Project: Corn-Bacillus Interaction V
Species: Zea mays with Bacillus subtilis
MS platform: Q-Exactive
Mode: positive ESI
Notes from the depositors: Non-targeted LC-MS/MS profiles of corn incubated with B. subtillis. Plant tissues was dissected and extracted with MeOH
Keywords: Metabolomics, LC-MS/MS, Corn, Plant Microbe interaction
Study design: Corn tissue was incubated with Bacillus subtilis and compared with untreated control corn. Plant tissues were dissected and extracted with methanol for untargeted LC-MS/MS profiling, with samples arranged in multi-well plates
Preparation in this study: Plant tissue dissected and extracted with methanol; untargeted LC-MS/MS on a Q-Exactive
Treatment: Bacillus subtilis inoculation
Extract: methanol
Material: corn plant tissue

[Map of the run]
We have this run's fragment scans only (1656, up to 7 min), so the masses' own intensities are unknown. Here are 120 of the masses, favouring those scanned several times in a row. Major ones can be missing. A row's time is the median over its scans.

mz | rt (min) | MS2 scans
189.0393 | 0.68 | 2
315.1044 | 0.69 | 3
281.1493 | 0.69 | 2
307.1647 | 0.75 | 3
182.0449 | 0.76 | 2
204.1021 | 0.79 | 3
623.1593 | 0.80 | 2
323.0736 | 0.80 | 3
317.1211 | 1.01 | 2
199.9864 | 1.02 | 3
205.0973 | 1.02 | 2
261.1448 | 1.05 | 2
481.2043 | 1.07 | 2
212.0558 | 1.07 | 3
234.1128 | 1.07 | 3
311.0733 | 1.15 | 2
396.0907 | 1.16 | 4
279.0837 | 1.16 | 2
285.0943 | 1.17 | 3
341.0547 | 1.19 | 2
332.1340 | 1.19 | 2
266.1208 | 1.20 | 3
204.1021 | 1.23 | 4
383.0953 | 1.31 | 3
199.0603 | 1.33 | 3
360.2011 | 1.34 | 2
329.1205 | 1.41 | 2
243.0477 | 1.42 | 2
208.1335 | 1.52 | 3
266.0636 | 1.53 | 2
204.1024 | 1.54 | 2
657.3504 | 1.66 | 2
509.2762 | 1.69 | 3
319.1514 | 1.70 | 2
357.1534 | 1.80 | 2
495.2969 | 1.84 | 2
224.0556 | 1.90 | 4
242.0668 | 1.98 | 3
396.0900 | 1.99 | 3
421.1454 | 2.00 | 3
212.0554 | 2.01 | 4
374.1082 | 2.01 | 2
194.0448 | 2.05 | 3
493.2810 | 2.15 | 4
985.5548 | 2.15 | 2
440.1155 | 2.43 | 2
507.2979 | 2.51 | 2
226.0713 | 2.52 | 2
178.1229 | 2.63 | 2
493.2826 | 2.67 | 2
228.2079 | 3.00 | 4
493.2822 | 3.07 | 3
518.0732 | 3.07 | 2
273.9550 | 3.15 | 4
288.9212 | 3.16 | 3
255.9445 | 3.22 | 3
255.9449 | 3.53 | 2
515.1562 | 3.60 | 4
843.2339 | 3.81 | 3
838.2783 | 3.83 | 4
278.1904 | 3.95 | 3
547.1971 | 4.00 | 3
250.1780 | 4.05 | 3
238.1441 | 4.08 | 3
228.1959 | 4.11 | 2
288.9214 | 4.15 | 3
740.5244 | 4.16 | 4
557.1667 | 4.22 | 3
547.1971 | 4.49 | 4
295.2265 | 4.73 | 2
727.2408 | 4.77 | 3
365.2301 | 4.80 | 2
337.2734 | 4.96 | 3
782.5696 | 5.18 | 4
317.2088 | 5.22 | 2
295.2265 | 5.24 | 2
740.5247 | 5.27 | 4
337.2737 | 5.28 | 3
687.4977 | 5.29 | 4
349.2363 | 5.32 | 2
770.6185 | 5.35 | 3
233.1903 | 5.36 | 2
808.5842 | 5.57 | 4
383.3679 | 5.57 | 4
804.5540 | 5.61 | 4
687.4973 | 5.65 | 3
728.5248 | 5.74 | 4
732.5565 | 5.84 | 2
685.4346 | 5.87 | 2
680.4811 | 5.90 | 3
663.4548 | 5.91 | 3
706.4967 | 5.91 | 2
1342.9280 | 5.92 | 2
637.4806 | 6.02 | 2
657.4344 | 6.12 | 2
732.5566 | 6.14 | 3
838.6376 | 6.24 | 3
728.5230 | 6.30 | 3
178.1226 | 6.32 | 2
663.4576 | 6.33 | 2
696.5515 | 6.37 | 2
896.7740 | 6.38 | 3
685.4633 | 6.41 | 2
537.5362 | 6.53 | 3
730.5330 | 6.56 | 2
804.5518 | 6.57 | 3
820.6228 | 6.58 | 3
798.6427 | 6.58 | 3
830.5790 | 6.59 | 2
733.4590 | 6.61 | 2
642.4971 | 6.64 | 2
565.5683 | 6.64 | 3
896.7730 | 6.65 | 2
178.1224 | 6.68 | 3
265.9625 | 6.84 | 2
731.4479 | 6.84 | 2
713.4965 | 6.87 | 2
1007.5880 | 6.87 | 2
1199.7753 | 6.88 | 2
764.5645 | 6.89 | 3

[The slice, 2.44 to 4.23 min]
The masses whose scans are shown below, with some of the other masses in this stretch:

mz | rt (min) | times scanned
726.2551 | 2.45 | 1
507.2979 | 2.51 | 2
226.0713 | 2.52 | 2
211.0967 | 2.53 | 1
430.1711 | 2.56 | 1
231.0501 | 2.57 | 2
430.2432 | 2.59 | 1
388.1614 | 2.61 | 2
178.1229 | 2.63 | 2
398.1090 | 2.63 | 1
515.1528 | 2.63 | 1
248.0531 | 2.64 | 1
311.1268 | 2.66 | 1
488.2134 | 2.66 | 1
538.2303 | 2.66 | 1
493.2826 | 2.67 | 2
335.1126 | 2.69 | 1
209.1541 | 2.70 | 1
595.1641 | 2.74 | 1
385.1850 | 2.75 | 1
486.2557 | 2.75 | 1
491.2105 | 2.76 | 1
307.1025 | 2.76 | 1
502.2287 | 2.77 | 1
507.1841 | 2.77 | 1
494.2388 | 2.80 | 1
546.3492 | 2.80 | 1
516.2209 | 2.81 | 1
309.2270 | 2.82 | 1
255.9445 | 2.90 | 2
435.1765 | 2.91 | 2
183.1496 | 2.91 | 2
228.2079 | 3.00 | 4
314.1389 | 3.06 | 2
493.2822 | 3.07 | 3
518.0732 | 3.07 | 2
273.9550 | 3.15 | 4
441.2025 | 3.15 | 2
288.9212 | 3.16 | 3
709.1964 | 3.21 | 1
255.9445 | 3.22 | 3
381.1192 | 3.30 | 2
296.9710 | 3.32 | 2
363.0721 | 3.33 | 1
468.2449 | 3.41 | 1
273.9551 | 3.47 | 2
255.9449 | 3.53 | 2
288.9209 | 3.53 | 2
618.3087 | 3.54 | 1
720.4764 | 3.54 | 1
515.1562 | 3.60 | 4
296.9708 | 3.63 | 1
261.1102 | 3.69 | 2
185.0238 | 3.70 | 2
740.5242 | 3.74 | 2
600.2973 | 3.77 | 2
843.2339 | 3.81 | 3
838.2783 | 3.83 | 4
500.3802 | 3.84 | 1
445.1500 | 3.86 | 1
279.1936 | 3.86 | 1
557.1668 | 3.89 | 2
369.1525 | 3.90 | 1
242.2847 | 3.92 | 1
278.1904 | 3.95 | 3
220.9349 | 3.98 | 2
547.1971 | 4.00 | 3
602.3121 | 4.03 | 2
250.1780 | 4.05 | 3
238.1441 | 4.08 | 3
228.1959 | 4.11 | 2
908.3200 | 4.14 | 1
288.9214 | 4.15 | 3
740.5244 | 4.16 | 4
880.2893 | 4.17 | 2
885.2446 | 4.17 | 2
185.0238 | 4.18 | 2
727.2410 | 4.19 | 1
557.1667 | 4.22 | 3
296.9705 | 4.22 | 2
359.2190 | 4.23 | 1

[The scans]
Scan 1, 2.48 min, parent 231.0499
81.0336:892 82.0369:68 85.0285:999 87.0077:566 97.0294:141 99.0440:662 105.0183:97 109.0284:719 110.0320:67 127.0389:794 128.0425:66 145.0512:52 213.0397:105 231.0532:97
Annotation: Composition C9H11O7+; not identified further. (p = 0.99).
Assigned peaks:
  81.0336: C5H5O+
  85.0285: C4H5O2+
  87.0077: C3H3O3+
  97.0294: C5H5O2+
  99.0440: C5H7O2+
  105.0183: C3H5O4+
  109.0284: C6H5O2+
  127.0389: C6H7O3+
  213.0397: C9H9O6+

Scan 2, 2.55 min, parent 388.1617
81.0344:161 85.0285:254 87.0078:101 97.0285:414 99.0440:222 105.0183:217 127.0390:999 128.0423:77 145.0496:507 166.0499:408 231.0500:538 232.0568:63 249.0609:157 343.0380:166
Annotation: Composition C17H26NO9+; not identified further. (p = 1.00). Likely class: Organooxygen compounds.
Assigned peaks:
  81.0344: C5H5O+
  85.0285: C4H5O2+
  87.0078: C3H3O3+
  97.0285: C5H5O2+
  99.0440: C5H7O2+
  105.0183: C3H5O4+
  127.0390: C6H7O3+
  145.0496: C6H9O4+
  166.0499: C8H8NO3+
  231.0500: C9H11O7+
  249.0609: C9H13O8+

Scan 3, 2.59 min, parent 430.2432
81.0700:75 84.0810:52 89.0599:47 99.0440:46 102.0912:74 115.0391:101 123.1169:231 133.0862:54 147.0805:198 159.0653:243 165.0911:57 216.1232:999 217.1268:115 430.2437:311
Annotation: Likely COC(=O)CCC(=O)OCCN1C(C)(C)CC(OC(=O)CCC(=O)OC)CC1(C)C (C21H35NO8, [M+H]+). (p = 0.77). Likely class: Carboxylic acids and derivatives.
Assigned peaks:
  81.0700: C6H9+
  84.0810: C5H10N+ tetrahydropyridinium (piperidine type)
  89.0599: C4H9O2+ from *CCC(=O)OC
  99.0440: C5H7O2+
  102.0912: C5H12NO+
  115.0391: C5H7O3+ from *C(=O)CCC(=O)OC
  123.1169: C9H15+
  133.0862: C6H13O3+
  147.0805: C10H11O+
  159.0653: C7H11O4+ from *CCOC(=O)CCC(=O)OC
  165.0911: C10H13O2+
  216.1232: C10H18NO4+
  430.2437: C21H36NO8+ (precursor)
Possible structures for C21H35NO8 [M+H]+ (probability):
  COC(=O)CCC(=O)OCCN1C(C)(C)CC(OC(=O)CCC(=O)OC)CC1(C)C, p=77%
  none of these, p=23%

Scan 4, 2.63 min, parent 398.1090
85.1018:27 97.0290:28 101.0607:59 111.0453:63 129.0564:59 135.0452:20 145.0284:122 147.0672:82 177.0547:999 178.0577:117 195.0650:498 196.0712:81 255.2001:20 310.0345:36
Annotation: Tentative composition C17H20NO10+. Another ion of the same compound would help confirm this. (p = 0.56).
Assigned peaks:
  101.0607: C5H9O2+
  145.0284: C9H5O2+
  177.0547: C10H9O3+
  195.0650: C10H11O4+

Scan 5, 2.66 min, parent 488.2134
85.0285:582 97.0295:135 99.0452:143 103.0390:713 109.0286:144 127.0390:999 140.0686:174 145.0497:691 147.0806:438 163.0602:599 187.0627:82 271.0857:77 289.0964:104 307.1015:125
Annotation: Ion C22H34NO11+, likely [M+NH4]+ of C22H30O11; structure open. (p = 0.97). Likely class: Saccharolipids.
Assigned peaks:
  85.0285: C4H5O2+
  103.0390: C4H7O3+
  109.0286: C6H5O2+
  127.0390: C6H7O3+
  145.0497: C6H9O4+
  147.0806: C10H11O+
  163.0602: C6H11O5+
  307.1015: C12H19O9+
Possible structures for C22H30O11 [M+NH4]+ (probability):
  C=CCc1ccc(OC2OC(COC(=O)CC(C)(O)CC(=O)O)C(O)C(O)C2O)c(OC)c1 (in silico), p=15%
  none of these, p=85%

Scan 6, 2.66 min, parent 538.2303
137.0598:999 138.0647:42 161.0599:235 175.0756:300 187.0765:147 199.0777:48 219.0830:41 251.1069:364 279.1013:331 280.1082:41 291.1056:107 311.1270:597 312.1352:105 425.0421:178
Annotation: Formula C26H32O11, ion [M+NH4]+. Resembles Dehydrodiconiferyl alcohol 4-O-beta-D-glucopyranoside (COc1cc(C2Oc3c(OC)cc(C=CCO)cc3C2CO)ccc1OC1OC(CO)C(O)C(O)C1O) but not peak for peak; possibly an isomer. Class: Phenylpropanoids and polyketides / 2-arylbenzofuran flavonoids.
Assigned peaks:
  137.0598: C8H9O2+
  161.0599: C10H9O2+
  175.0756: C11H11O2+
  187.0765: C12H11O2+
  251.1069: C17H15O2+
  279.1013: C18H15O3+
  291.1056: C22H13N+•
  311.1270: C19H19O4+

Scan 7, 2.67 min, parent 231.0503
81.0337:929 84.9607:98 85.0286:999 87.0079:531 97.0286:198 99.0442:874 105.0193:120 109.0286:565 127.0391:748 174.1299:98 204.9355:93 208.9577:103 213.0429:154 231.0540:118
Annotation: Composition C9H11O7+; not identified further. (p = 0.99).
Assigned peaks:
  81.0337: C5H5O+
  85.0286: C4H5O2+
  87.0079: C3H3O3+
  97.0286: C5H5O2+
  99.0442: C5H7O2+
  105.0193: C3H5O4+
  109.0286: C6H5O2+
  127.0391: C6H7O3+

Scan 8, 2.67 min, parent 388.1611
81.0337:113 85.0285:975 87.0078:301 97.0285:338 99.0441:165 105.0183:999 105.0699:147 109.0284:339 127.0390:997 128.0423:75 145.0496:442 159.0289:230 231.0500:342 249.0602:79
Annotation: Ion C17H26NO9+, likely [M+NH4]+ of C17H22O9; structure open. (p = 0.99). Likely class: Organooxygen compounds.
Assigned peaks:
  81.0337: C5H5O+
  85.0285: C4H5O2+
  87.0078: C3H3O3+
  97.0285: C5H5O2+
  99.0441: C5H7O2+
  105.0183: C3H5O4+
  105.0699: C8H9+
  109.0284: C6H5O2+
  127.0390: C6H7O3+
  145.0496: C6H9O4+
  159.0289: C6H7O5+
  231.0500: C9H11O7+
  249.0602: C9H13O8+
Possible structures for C17H22O9 [M+NH4]+ (probability):
  O=C(O)CC(=O)OCC1OC(OCCc2ccccc2)C(O)C(O)C1O (in silico), p=15%
  none of these, p=85%

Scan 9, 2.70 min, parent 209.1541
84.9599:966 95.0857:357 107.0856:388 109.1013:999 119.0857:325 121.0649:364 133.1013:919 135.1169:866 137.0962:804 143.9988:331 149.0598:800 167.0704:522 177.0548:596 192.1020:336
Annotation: Composition C13H21O2+; not identified further. (p = 0.99).
Assigned peaks:
  95.0857: C7H11+
  107.0856: C8H11+
  109.1013: C8H13+
  119.0857: C9H11+
  121.0649: C8H9O+
  133.1013: C10H13+
  135.1169: C10H15+
  137.0962: C9H13O+
Possible structures for C13H20O2 [M+H]+ (probability):
  CC(=O)C=CC12OC1(C)CCCC2(C)C, p=25%
  CC1=CC(=O)CC(C)(C)C1C=CC(C)O, p=6%
  Nectriatone C, CC(=O)C=CC1(C)C(C)CCC(=O)C1C, p=4%
  Carvyl propionate, C=C(C)C1CC=C(C)C(OC(=O)CC)C1, p=3%
  none of these, p=62%

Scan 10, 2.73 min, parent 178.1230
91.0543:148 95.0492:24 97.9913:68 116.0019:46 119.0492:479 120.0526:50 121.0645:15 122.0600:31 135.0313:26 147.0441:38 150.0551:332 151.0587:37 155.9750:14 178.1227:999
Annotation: Composition C11H16NO+; not identified further. (p = 0.96).
Assigned peaks:
  91.0543: C7H7+
  95.0492: C6H7O+
  119.0492: C8H7O+
  122.0600: C7H8NO+
  178.1227: C11H16NO+ (precursor)

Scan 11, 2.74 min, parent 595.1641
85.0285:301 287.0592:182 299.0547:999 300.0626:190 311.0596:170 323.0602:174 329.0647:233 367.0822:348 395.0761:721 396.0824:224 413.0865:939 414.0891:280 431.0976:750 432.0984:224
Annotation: Composition C27H31O15+; not identified further. (p = 1.00).
Assigned peaks:
  85.0285: C4H5O2+
  299.0547: C16H11O6+
  300.0626: C16H12O6+•
  323.0602: C11H15O11+
  329.0647: C17H13O7+
  367.0822: C20H15O7+
  413.0865: C21H17O9+
  431.0976: C21H19O10+

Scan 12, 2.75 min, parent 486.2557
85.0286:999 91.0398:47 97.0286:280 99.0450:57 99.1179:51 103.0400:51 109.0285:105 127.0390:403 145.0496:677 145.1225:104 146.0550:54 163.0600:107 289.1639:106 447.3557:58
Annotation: Ion C20H40NO12+, likely [M+NH4]+ of C20H36O12; structure open. (p = 1.00). Likely class: Fatty Acyls.
Assigned peaks:
  85.0286: C4H5O2+
  91.0398: C3H7O3+
  97.0286: C5H5O2+
  99.0450: C5H7O2+
  99.1179: C7H15+
  103.0400: C4H7O3+
  109.0285: C6H5O2+
  127.0390: C6H7O3+
  145.0496: C6H9O4+
  145.1225: C8H17O2+
  163.0600: C6H11O5+
  289.1639: C14H25O6+

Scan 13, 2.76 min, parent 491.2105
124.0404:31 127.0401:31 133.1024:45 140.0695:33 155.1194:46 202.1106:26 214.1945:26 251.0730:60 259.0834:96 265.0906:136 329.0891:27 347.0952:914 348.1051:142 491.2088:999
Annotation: Comes out with scan 12, and the two masses fit one molecule, C20H36O12, as [M+NH4]+ there and [M+Na]+ here. [M+Na]+ of C20H36O12; a weak lead is Nonioside C, CCCCCCCC(=O)OC1OC(COC2OC(CO)C(O)C(O)C2O)C(O)C(O)C1O or something close to it. (p = 0.51). Likely class: Fatty Acyls.
Assigned peaks:
  265.0906: C8H18NaO8+
  347.0952: C12H20NaO10+
  491.2088: C20H36NaO12+ (precursor)

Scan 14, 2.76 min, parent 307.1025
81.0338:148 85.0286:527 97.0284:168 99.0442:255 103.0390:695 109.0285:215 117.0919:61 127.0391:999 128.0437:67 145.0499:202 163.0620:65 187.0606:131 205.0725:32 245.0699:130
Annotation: Composition C12H19O9+; not identified further. (p = 1.00).
Assigned peaks:
  81.0338: C5H5O+
  85.0286: C4H5O2+
  97.0284: C5H5O2+
  99.0442: C5H7O2+
  103.0390: C4H7O3+
  109.0285: C6H5O2+
  117.0919: C6H13O2+
  127.0391: C6H7O3+
  145.0499: C6H9O4+
  187.0606: C8H11O5+

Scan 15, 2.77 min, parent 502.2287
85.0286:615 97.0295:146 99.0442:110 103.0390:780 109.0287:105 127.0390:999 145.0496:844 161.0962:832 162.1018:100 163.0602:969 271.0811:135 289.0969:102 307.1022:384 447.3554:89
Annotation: Ion C23H36NO11+, likely [M+NH4]+ of C23H32O11; structure open. (p = 0.96).
Assigned peaks:
  85.0286: C4H5O2+
  97.0295: C5H5O2+
  99.0442: C5H7O2+
  103.0390: C4H7O3+
  109.0287: C6H5O2+
  127.0390: C6H7O3+
  145.0496: C6H9O4+
  161.0962: C11H13O+
  163.0602: C6H11O5+
  271.0811: C12H15O7+
  307.1022: C12H19O9+

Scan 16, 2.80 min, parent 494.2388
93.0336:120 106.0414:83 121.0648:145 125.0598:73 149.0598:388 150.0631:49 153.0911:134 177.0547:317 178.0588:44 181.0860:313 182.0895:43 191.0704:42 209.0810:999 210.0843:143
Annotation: Ion C25H36NO9+, likely [M+NH4]+ of C25H32O9; structure open. (p = 0.99).
Assigned peaks:
  93.0336: C6H5O+
  121.0648: C8H9O+
  125.0598: C7H9O2+
  149.0598: C9H9O2+
  153.0911: C9H13O2+
  177.0547: C10H9O3+
  181.0860: C10H13O3+
  191.0704: C11H11O3+
  209.0810: C11H13O4+
Possible structures for C25H32O9 [M+NH4]+ (probability):
  COc1cc(C(OC(C)=O)C(C)Oc2c(OC)cc(C=CCO)cc2OC)cc(OC)c1OC, p=12%
  none of these, p=88%

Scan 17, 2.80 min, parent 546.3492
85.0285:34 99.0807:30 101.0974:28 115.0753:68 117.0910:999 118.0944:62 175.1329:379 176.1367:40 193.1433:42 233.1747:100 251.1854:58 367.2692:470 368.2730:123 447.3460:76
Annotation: Ion C24H52NO12+, likely [M+NH4]+ of C24H48O12; structure open. (p = 0.96).
Assigned peaks:
  115.0753: C6H11O2+
  117.0910: C6H13O2+
  175.1329: C9H19O3+
  193.1433: C9H21O4+
  233.1747: C12H25O4+
  251.1854: C12H27O5+
  367.2692: C18H39O7+
Possible structures for C24H48O12 [M+NH4]+ (probability):
  CC(CO)OCC(C)OCC(C)OCC(C)OCC(C)OCC(C)OC1OC(CO)C(O)C(O)C1O (in silico), p=8%
  CC(O)COC(C)COC(C)COC(C)COC(C)COC(C)COC1OC(CO)C(O)C(O)C1O (in silico), p=8%
  none of these, p=84%

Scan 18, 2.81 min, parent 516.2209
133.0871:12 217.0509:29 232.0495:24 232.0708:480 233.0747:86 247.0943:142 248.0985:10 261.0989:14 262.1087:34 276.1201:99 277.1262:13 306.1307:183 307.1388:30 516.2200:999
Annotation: Ion C25H35NNaO9+, likely [M+Na]+ of C25H35NO9; structure open. (p = 0.92). Likely class: Benzene and substituted derivatives.
Assigned peaks:
  232.0708: C11H13NaO4+•
  247.0943: C12H16NaO4+
  276.1201: C13H19NNaO4+
  306.1307: C14H21NNaO5+
  307.1388: C13H23O8+
  516.2200: C25H35NNaO9+ (precursor)
Possible structures for C25H35NO9 [M+Na]+ (probability):
  COc1cc(C(NCCO)C(CO)Oc2c(OC)cc(C=CCO)cc2OC)cc(OC)c1OC, p=44%
  COc1cc(C(C(CO)Oc2c(OC)cc(C=CCO)cc2OC)N(C)CCO)cc(OC)c1O (in silico), p=4%
  none of these, p=52%

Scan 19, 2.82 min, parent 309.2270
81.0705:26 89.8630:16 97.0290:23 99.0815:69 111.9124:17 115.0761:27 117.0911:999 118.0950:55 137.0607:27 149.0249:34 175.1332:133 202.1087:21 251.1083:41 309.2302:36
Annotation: Ion C15H33O6+, likely [M+H]+ of C15H32O6; structure open. (p = 0.97). Likely class: Organooxygen compounds.
Assigned peaks:
  99.0815: C6H11O+
  117.0911: C6H13O2+
  175.1332: C9H19O3+
  309.2302: C15H33O6+ (precursor)
Possible structures for C15H32O6 [M+H]+ (probability):
  PPG (5), CC(O)COC(C)COC(C)COC(C)COC(C)CO, p=20%
  OCCCOCCCOCCCOCCCOCCCO, p=10%
  CC(O)COCC(C)OC(C)COCC(C)OC(C)CO, p=8%
  CC(O)COC(C)COCC(C)OCC(C)OCC(C)O, p=5%
  CC(O)COCC(C)OCC(C)OCC(C)OCC(C)O (in silico), p=3%
  none of these, p=54%

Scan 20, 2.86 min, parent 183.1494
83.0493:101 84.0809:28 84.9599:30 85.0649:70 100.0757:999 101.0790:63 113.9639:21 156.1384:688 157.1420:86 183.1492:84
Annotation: Ion C10H19N2O+, likely [M+H]+ of C10H18N2O; structure open. (p = 0.98).
Assigned peaks:
  83.0493: C5H7O+
  85.0649: C5H9O+
  100.0757: C5H10NO+
  156.1384: C9H18NO+
  183.1492: C10H19N2O+ (precursor)

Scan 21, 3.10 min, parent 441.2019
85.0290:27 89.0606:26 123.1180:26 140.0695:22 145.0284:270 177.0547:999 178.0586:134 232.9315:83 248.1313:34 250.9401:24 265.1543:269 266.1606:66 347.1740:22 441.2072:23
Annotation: Level 3: C24H28N2O6 | [M+H]+ | Diferuloyl putrescine or isomer | COc1cc(C=CC(=O)NCCCCNC(=O)C=Cc2ccc(O)c(OC)c2)ccc1O. Class: Phenols.
Assigned peaks:
  145.0284: C9H5O2+
  177.0547: C10H9O3+
  265.1543: C14H21N2O3+
  441.2072: C24H29N2O6+ (precursor)

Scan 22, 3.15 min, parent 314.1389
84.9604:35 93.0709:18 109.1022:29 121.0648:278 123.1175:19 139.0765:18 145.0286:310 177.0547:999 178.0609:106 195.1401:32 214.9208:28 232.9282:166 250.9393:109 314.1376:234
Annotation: Composition C18H20NO4+; not identified further. (p = 1.00). Likely class: Phenols.
Assigned peaks:
  121.0648: C8H9O+
  145.0286: C9H5O2+
  177.0547: C10H9O3+
  314.1376: C18H20NO4+ (precursor)

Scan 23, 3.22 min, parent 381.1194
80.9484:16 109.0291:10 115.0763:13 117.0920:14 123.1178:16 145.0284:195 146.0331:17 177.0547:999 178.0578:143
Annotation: Composition C18H21O9+; not identified further. (p = 0.96). Likely class: Cinnamic acids and derivatives.
Assigned peaks:
  145.0284: C9H5O2+
  177.0547: C10H9O3+

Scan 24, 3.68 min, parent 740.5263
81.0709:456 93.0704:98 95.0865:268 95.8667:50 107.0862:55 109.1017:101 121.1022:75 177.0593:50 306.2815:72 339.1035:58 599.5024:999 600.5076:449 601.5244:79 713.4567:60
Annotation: Lipid: PE 36:4 (C41H74NO8P, [M+H]+). Sum composition; the individual chains are not resolved.
Assigned peaks:
  81.0709: C6H9+
  93.0704: C7H9+
  95.0865: C7H11+
  107.0862: C8H11+
  109.1017: C8H13+
  121.1022: C9H13+
  599.5024: C39H67O4+

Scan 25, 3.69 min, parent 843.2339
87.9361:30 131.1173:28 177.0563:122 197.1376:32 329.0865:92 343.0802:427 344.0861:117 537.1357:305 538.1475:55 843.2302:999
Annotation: Smiglaside C (Not validated), COc1cc(C=CC(=O)OCC2OC(CO)(OC3OC(COC(C)=O)C(OC(C)=O)C(O)C3OC(C)=O)C(OC(=O)C=Cc3ccc(O)c(OC)c3)C2O)ccc1O or a close isomer (C38H44O20, [M+Na]+). (p = 0.94). Likely class: Carboxylic acids and derivatives.
Assigned peaks:
  329.0865: C14H17O9+
  343.0802: C16H16NaO7+
  537.1357: C26H26NaO11+
  538.1475: C28H26O11+•
  843.2302: C38H44NaO20+ (precursor)
Possible structures for C38H44O20 [M+Na]+ (probability):
  Smiglaside C (Not validated), COc1cc(C=CC(=O)OCC2OC(CO)(OC3OC(COC(C)=O)C(OC(C)=O)C(O)C3OC(C)=O)C(OC(=O)C=Cc3ccc(O)c(OC)c3)C2O)ccc1O, p=42%
  COc1cc(C=CC(=O)OCC2OC(COC(C)=O)(OC3OC(COC(C)=O)C(O)C(O)C3OC(C)=O)C(OC(=O)C=Cc3ccc(O)c(OC)c3)C2O)ccc1O, p=4%
  none of these, p=54%

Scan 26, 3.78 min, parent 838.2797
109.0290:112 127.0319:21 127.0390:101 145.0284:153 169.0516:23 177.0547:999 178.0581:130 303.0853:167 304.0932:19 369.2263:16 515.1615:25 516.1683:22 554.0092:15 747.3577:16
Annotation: Elutes with scan 25, and together they fit one molecule, C38H44O20, as [M+Na]+ there and [M+NH4]+ here. Smiglaside C (Not validated), COc1cc(C=CC(=O)OCC2OC(CO)(OC3OC(COC(C)=O)C(OC(C)=O)C(O)C3OC(C)=O)C(OC(=O)C=Cc3ccc(O)c(OC)c3)C2O)ccc1O or a close isomer (C38H44O20, [M+NH4]+). (p = 0.97). Likely class: Carboxylic acids and derivatives.
Assigned peaks:
  109.0290: C6H5O2+
  127.0390: C6H7O3+
  145.0284: C9H5O2+
  177.0547: C10H9O3+
Possible structures for C38H44O20 [M+NH4]+ (probability):
  Smiglaside C (Not validated), COc1cc(C=CC(=O)OCC2OC(CO)(OC3OC(COC(C)=O)C(OC(C)=O)C(O)C3OC(C)=O)C(OC(=O)C=Cc3ccc(O)c(OC)c3)C2O)ccc1O, p=35%
  COc1cc(C=CC(=O)OCC2OC(COC(C)=O)(OC3OC(COC(C)=O)C(O)C(O)C3O)C(OC(=O)C=Cc3ccc(O)c(OC)c3)C2OC(C)=O)ccc1O, p=3%
  none of these, p=62%

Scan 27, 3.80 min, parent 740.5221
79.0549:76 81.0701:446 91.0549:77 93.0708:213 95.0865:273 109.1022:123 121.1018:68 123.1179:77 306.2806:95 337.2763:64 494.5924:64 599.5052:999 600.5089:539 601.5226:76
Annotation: Lipid: PE 36:4 (C41H74NO8P, [M+H]+). Sum composition; the individual chains are not resolved.
Assigned peaks:
  79.0549: C6H7+
  81.0701: C6H9+
  91.0549: C7H7+
  93.0708: C7H9+
  95.0865: C7H11+
  109.1022: C8H13+
  121.1018: C9H13+
  123.1179: C9H15+
  306.2806: C20H36NO+
  599.5052: C39H67O4+

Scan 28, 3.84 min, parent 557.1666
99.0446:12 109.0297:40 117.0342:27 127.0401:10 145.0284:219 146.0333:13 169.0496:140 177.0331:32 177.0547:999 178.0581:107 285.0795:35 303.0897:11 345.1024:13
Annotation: Composition C28H29O12+; not identified further. (p = 0.91). Likely class: Cinnamic acids and derivatives.
Assigned peaks:
  145.0284: C9H5O2+
  169.0496: C8H9O4+
  177.0547: C10H9O3+

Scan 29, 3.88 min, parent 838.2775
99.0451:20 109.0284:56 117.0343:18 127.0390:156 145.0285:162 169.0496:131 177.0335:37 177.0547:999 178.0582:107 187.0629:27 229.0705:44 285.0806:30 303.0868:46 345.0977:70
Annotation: Elutes with scan 25, and the two masses fit one molecule, C38H44O20, as [M+Na]+ there and [M+NH4]+ here. Smiglaside C (Not validated), COc1cc(C=CC(=O)OCC2OC(CO)(OC3OC(COC(C)=O)C(OC(C)=O)C(O)C3OC(C)=O)C(OC(=O)C=Cc3ccc(O)c(OC)c3)C2O)ccc1O or a close isomer (C38H44O20, [M+NH4]+). (p = 0.95). Likely class: Carboxylic acids and derivatives.
Assigned peaks:
  109.0284: C6H5O2+
  127.0390: C6H7O3+
  145.0285: C9H5O2+
  169.0496: C8H9O4+
  177.0547: C10H9O3+
  229.0705: C10H13O6+
  303.0868: C16H15O6+
  345.0977: C18H17O7+
Possible structures for C38H44O20 [M+NH4]+ (probability):
  Smiglaside C (Not validated), COc1cc(C=CC(=O)OCC2OC(CO)(OC3OC(COC(C)=O)C(OC(C)=O)C(O)C3OC(C)=O)C(OC(=O)C=Cc3ccc(O)c(OC)c3)C2O)ccc1O, p=34%
  COc1cc(C=CC(=O)OCC2OC(COC(C)=O)(OC3OC(COC(C)=O)C(O)C(O)C3O)C(OC(=O)C=Cc3ccc(O)c(OC)c3)C2OC(C)=O)ccc1O, p=3%
  none of these, p=63%

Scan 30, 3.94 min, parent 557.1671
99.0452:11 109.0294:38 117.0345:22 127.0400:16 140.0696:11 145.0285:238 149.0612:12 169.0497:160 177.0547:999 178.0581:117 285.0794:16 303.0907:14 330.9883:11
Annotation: Composition C28H29O12+; not identified further. (p = 0.91). Likely class: Cinnamic acids and derivatives.
Assigned peaks:
  145.0285: C9H5O2+
  169.0497: C8H9O4+
  177.0547: C10H9O3+

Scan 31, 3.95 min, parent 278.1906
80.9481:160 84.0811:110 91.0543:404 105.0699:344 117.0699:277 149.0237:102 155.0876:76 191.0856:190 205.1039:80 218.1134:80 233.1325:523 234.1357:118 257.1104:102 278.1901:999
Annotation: Composition C20H24N+; not identified further. (p = 1.00). Likely class: Dibenzocycloheptenes.
Assigned peaks:
  84.0811: C5H10N+
  91.0543: C7H7+
  105.0699: C8H9+
  117.0699: C9H9+
  191.0856: C15H11+
  233.1325: C18H17+
  278.1901: C20H24N+ (precursor)

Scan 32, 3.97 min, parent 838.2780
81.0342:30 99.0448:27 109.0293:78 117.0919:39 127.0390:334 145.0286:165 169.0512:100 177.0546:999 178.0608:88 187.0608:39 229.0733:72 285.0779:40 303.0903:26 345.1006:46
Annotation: This mass peaks at the same time as that of scan 25, and together they fit one molecule, C38H44O20, as [M+Na]+ there and [M+NH4]+ here. Smiglaside C (Not validated), COc1cc(C=CC(=O)OCC2OC(CO)(OC3OC(COC(C)=O)C(OC(C)=O)C(O)C3OC(C)=O)C(OC(=O)C=Cc3ccc(O)c(OC)c3)C2O)ccc1O or a close isomer (C38H44O20, [M+NH4]+). (p = 0.94). Likely class: Carboxylic acids and derivatives.
Assigned peaks:
  109.0293: C6H5O2+
  127.0390: C6H7O3+
  145.0286: C9H5O2+
  177.0546: C10H9O3+
Possible structures for C38H44O20 [M+NH4]+ (probability):
  Smiglaside C (Not validated), COc1cc(C=CC(=O)OCC2OC(CO)(OC3OC(COC(C)=O)C(OC(C)=O)C(O)C3OC(C)=O)C(OC(=O)C=Cc3ccc(O)c(OC)c3)C2O)ccc1O, p=34%
  COc1cc(C=CC(=O)OCC2OC(COC(C)=O)(OC3OC(COC(C)=O)C(O)C(O)C3O)C(OC(=O)C=Cc3ccc(O)c(OC)c3)C2OC(C)=O)ccc1O, p=3%
  none of these, p=63%

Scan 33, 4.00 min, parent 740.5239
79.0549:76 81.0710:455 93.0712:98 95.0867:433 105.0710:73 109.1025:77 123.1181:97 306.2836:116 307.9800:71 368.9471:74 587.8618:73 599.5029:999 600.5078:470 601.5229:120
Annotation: phosphatidylethanolamine; PE 36:4; C41H74NO8P; [M+H]+. Sum composition; the individual chains are not resolved.
Assigned peaks:
  79.0549: C6H7+
  599.5029: C39H67O4+

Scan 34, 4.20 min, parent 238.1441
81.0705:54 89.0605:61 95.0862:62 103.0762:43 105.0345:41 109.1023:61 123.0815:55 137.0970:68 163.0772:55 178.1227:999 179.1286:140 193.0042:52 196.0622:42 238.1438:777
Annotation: Composition C13H20NO3+; not identified further. (p = 0.93).
Assigned peaks:
  81.0705: C6H9+
  95.0862: C7H11+
  103.0762: C5H11O2+
  105.0345: C7H5O+
  123.0815: C8H11O+
  137.0970: C9H13O+
  178.1227: C11H16NO+
  238.1438: C13H20NO3+ (precursor)

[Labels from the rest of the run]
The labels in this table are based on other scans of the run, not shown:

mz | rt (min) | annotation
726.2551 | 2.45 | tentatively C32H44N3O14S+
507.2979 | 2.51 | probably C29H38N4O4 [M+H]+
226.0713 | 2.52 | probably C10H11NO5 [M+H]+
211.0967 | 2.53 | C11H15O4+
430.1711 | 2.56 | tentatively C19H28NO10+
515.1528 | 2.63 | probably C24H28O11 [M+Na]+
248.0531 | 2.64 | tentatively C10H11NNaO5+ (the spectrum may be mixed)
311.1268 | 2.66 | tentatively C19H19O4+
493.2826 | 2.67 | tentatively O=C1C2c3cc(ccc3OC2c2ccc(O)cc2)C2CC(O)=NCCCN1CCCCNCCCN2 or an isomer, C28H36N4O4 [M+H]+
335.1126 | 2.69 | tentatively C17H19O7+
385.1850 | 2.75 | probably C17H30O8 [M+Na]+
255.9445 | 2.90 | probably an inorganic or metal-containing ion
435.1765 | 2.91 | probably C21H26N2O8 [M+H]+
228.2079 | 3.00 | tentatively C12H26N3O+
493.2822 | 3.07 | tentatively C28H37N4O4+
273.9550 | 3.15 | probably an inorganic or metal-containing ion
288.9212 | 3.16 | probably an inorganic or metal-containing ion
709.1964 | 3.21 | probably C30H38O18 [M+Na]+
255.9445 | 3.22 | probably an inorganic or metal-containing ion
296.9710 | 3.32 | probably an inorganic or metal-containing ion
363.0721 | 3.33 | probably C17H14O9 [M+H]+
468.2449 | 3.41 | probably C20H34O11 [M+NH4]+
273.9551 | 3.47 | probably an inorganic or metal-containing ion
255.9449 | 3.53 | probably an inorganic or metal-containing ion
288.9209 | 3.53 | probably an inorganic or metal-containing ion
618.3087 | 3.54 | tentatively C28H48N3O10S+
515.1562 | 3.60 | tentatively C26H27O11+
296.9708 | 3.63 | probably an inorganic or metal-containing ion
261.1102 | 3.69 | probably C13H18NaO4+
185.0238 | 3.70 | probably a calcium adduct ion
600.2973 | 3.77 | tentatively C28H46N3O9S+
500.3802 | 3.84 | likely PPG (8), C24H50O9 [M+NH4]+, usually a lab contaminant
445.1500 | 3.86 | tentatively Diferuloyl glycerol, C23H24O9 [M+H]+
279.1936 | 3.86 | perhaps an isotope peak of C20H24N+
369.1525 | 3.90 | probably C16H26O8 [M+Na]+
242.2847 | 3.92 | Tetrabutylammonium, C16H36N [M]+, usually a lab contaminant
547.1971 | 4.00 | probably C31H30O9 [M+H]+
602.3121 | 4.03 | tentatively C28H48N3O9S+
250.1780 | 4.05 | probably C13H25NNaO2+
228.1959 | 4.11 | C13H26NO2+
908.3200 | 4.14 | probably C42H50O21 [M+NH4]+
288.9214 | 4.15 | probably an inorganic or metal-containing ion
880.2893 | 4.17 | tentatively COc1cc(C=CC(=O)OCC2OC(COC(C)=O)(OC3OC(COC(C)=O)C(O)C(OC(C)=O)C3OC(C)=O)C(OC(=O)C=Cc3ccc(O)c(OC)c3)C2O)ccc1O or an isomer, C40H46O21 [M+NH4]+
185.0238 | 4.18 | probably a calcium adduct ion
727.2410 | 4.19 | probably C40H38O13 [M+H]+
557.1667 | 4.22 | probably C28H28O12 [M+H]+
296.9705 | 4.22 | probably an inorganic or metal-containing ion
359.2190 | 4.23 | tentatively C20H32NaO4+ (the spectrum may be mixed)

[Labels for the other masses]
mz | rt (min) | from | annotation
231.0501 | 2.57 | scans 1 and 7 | C9H11O7+
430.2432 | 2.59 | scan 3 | likely COC(=O)CCC(=O)OCCN1C(C)(C)CC(OC(=O)CCC(=O)OC)CC1(C)C, C21H35NO8 [M+H]+, usually a lab contaminant
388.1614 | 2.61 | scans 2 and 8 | probably C17H22O9 [M+NH4]+
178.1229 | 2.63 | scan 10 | C11H16NO+
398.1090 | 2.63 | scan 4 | tentatively C17H20NO10+
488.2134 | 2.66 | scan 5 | probably C22H30O11 [M+NH4]+
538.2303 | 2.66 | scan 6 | tentatively Dehydrodiconiferyl alcohol 4-O-beta-D-glucopyranoside or an isomer, C26H32O11 [M+NH4]+
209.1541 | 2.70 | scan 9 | C13H21O2+
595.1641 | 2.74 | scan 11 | C27H31O15+
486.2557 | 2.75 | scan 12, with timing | probably [M+NH4]+ of the molecule that gives 491.2105 (tentatively Nonioside C or an isomer)
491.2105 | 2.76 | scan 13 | tentatively Nonioside C or an isomer, C20H36O12 [M+Na]+
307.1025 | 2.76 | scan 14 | C12H19O9+
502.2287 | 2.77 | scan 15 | probably C23H32O11 [M+NH4]+
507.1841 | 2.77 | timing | probably [M+K]+ of the molecule that gives 491.2105 (tentatively Nonioside C or an isomer)
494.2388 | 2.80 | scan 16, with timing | probably [M+H]+ of the molecule that gives 516.2209 (C25H35NO9)
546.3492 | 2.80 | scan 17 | probably C24H48O12 [M+NH4]+
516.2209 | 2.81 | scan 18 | probably C25H35NO9 [M+Na]+
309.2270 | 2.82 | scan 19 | probably C15H32O6 [M+H]+
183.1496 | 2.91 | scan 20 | probably C10H18N2O [M+H]+
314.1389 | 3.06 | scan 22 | C18H20NO4+
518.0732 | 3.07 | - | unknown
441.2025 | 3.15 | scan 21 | tentatively Diferuloyl putrescine or an isomer, C24H28N2O6 [M+H]+
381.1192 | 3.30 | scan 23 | C18H21O9+
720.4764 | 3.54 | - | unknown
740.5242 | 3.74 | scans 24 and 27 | PE 36:4, C41H74NO8P [M+H]+
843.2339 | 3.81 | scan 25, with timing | probably [M+Na]+ of the molecule that gives 838.2783 (Smiglaside C (Not validated) or an isomer)
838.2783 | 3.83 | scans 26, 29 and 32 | Smiglaside C (Not validated) or an isomer, C38H44O20 [M+NH4]+
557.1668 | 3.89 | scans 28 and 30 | C28H29O12+
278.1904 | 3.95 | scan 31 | C20H24N+
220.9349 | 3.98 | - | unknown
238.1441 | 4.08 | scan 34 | C13H20NO3+
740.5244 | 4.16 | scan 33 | PE 36:4, C41H74NO8P [M+H]+
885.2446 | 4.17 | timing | probably [M+Na]+ of the molecule that gives 880.2893 (C40H46O21)

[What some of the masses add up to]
- At 2.76 min, 3 masses probably come from one molecule, tentatively Nonioside C or an isomer (C20H36O12): 491.2105 [M+Na]+, 486.2557 [M+NH4]+ and 507.1841 [M+K]+.
- At 2.81 min, 2 masses probably come from one molecule, C25H35NO9: 516.2209 [M+Na]+ and 494.2388 [M+H]+.
- At 3.83 min, 2 masses probably come from one molecule, Smiglaside C (Not validated) or an isomer (C38H44O20): 838.2783 [M+NH4]+ and 843.2339 [M+Na]+.
- At 4.17 min, 2 masses probably come from one molecule, tentatively COc1cc(C=CC(=O)OCC2OC(COC(C)=O)(OC3OC(COC(C)=O)C(O)C(OC(C)=O)C3OC(C)=O)C(OC(=O)C=Cc3ccc(O)c(OC)c3)C2O)ccc1O or an isomer (C40H46O21): 880.2893 [M+NH4]+ and 885.2446 [M+Na]+.